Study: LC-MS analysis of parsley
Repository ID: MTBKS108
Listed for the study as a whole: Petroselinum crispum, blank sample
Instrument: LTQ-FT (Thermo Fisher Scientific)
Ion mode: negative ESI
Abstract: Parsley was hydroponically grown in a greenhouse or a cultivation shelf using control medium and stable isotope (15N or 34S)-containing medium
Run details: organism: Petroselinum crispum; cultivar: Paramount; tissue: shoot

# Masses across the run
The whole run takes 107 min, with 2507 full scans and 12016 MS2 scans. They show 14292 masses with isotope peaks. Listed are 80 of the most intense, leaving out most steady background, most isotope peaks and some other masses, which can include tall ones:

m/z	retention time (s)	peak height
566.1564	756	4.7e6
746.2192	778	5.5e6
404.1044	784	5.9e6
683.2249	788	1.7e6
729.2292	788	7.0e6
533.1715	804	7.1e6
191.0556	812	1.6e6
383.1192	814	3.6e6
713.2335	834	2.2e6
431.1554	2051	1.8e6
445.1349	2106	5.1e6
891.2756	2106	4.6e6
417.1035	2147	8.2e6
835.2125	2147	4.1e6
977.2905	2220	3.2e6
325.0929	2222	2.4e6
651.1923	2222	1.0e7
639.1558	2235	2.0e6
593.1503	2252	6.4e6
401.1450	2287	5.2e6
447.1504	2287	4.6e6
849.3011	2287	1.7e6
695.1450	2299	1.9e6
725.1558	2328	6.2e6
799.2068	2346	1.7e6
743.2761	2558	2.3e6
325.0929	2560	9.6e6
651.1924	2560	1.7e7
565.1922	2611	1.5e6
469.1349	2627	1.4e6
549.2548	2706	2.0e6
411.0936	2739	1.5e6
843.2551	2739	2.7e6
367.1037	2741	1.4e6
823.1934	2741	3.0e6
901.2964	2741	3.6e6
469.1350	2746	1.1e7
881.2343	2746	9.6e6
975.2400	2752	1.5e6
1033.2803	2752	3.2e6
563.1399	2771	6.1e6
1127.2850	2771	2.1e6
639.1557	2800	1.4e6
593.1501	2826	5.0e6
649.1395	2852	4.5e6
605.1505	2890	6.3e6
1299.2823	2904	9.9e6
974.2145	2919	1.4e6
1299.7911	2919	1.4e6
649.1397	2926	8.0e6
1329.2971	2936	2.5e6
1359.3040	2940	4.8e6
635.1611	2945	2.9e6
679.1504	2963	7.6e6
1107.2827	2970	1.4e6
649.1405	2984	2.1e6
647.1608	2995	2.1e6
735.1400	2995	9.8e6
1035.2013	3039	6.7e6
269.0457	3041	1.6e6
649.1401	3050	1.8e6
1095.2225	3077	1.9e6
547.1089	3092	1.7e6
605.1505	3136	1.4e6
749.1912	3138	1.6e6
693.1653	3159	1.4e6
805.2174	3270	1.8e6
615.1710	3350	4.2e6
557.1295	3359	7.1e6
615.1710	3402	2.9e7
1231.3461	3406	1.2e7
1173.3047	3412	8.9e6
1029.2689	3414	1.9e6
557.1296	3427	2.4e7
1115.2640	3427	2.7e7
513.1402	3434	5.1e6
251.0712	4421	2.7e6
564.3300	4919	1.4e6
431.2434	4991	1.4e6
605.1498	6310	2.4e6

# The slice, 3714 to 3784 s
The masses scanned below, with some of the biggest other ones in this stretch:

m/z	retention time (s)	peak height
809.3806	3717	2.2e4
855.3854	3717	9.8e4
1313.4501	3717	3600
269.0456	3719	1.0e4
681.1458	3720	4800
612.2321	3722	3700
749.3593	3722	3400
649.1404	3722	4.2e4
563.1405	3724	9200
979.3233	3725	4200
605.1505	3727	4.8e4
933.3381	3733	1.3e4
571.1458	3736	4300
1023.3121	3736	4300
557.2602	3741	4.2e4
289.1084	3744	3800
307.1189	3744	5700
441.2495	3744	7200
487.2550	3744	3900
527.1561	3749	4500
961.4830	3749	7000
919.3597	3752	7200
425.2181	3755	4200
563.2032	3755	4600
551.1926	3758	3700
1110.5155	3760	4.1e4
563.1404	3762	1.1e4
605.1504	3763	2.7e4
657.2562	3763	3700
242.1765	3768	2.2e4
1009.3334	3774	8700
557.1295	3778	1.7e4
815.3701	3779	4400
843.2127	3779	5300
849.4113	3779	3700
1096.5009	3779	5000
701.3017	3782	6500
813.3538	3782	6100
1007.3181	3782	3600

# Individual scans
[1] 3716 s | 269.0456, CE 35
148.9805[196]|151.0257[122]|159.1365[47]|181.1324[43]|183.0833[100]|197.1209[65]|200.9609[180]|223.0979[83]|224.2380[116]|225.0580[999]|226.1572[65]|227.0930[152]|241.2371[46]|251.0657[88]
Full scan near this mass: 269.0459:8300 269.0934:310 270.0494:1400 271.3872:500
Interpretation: Tentative composition C15H9O5-.

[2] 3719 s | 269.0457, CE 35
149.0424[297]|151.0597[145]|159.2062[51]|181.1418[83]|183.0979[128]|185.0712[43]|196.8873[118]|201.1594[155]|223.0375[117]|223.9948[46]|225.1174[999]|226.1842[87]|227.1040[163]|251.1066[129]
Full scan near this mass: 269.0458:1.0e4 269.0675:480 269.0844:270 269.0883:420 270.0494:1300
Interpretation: Tentative composition C15H9O5-. A better scan would help confirm this. Much of the strong signal is not assigned to this ion.

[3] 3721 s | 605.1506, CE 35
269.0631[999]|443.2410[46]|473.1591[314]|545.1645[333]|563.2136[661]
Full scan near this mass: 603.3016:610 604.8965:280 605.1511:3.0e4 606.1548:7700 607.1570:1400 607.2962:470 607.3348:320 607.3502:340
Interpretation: Tentative composition C28H29O15-. A better scan would help confirm this.

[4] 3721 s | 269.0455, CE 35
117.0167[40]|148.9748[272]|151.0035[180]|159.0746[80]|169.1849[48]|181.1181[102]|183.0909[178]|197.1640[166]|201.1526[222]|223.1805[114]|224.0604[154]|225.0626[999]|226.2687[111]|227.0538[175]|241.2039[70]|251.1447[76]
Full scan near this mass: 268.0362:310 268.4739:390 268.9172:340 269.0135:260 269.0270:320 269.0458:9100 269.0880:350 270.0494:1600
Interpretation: Tentative composition C15H9O5-. Much of the strong signal is not assigned to this ion.

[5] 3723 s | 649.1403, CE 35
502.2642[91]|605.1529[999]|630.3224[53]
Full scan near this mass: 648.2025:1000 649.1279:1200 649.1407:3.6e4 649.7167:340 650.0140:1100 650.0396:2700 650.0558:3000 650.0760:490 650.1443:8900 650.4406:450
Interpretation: Mass differences fit CO2 to 605.1529. Formula candidates: C29H29O17- 0.68. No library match.

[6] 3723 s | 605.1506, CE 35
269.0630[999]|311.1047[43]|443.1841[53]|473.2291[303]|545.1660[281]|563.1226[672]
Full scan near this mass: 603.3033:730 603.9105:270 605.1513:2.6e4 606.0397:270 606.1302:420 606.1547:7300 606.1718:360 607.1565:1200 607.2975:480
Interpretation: Tentative composition C28H29O15-. A better scan would help confirm this.

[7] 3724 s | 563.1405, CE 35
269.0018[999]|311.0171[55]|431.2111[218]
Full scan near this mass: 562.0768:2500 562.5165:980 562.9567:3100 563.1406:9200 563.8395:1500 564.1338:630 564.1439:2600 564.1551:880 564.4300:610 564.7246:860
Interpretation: Tentative composition C26H27O14-. A better scan would help confirm this.

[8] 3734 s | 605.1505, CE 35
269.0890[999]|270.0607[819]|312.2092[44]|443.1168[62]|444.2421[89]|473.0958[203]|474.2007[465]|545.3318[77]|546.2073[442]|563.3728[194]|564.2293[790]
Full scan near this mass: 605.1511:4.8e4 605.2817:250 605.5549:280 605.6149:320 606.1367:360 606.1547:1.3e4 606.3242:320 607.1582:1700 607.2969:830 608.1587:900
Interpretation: Tentative composition C28H29O15-.

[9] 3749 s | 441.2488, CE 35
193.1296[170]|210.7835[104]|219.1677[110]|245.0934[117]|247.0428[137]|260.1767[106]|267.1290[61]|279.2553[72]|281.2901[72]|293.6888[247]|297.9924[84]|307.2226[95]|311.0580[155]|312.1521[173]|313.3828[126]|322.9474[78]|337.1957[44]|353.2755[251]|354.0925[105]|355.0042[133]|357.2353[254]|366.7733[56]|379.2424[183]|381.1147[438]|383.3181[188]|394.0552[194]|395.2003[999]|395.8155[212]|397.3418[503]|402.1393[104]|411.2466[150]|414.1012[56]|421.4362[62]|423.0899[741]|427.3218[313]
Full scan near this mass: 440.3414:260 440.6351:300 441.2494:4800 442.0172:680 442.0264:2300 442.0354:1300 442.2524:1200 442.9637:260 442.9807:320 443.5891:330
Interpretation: Tentative composition C23H37O8-. Much of the strong signal is not assigned to this ion.

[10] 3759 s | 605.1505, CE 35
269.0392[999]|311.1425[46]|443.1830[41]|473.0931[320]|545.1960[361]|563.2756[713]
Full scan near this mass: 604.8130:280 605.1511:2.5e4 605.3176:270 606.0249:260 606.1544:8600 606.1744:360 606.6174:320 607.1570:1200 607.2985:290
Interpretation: Tentative composition C28H29O15-. A better scan would help confirm this. Estimated probability 0.81.
Annotated peaks: 473.0931 = C19H21O14-

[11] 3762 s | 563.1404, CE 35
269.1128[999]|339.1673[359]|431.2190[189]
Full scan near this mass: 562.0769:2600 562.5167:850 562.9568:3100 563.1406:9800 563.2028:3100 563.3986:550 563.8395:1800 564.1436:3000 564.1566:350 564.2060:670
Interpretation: Tentative composition C26H27O14-. A better scan would help confirm this. Much of the strong signal is not assigned to this ion. The spectrum may be mixed.

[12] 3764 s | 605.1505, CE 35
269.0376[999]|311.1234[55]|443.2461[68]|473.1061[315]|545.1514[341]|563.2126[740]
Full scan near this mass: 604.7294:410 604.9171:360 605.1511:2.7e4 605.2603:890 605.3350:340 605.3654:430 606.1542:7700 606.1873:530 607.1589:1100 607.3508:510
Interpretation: Tentative composition C28H29O15-. A better scan would help confirm this.

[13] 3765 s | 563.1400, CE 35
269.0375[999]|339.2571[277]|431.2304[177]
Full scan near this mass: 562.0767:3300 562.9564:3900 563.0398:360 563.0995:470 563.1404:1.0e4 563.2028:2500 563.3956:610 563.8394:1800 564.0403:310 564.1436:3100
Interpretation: Tentative composition C26H27O14-. A better scan would help confirm this.

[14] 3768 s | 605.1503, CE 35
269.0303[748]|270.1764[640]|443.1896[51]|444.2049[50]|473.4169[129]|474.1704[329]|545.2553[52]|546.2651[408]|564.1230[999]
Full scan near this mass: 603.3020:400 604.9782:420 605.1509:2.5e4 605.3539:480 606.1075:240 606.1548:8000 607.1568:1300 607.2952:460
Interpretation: Tentative composition C28H29O15-. A better scan would help confirm this. Much of the strong signal is not assigned to this ion.

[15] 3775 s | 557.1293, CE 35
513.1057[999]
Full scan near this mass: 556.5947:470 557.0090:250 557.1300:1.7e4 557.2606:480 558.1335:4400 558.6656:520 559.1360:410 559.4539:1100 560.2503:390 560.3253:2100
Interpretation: Formula candidates: C27H25O13- 0.69. Top candidate: [M-H]- of C27H26O13. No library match.

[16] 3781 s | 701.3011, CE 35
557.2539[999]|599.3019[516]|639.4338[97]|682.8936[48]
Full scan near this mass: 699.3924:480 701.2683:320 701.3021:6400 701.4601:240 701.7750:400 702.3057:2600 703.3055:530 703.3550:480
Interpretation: Formula candidates: C38H45N4O7S- 0.13. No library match.

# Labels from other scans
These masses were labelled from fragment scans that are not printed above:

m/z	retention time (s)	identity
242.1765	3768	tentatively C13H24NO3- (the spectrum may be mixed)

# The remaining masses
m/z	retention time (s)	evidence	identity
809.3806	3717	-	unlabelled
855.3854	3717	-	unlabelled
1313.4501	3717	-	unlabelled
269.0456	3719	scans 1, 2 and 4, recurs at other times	tentatively C15H9O5- (perhaps background, or a peak's tail)
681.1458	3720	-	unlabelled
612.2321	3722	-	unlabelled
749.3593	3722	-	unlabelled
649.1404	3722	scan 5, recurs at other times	unlabelled (perhaps background, or a peak's tail)
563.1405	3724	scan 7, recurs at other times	tentatively C26H27O14- (perhaps background, or a peak's tail)
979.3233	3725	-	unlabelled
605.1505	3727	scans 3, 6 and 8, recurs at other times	tentatively C28H29O15- (perhaps background, or a peak's tail)
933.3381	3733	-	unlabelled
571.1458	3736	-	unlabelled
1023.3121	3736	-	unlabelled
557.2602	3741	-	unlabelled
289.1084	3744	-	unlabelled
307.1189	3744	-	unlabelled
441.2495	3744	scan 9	tentatively C23H37O8- (the spectrum may be mixed)
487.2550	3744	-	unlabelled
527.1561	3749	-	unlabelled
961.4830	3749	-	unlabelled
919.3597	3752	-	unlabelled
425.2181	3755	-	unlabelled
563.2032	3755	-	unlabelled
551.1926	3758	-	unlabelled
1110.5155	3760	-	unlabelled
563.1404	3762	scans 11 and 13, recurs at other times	tentatively C26H27O14- (the spectrum may be mixed) (perhaps background, or a peak's tail)
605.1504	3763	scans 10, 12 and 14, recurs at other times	tentatively C28H29O15- (perhaps background, or a peak's tail)
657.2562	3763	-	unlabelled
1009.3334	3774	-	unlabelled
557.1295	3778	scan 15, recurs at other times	unlabelled (perhaps background, or a peak's tail)
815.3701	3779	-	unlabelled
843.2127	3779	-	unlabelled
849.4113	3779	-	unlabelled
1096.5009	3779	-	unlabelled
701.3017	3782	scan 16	unlabelled
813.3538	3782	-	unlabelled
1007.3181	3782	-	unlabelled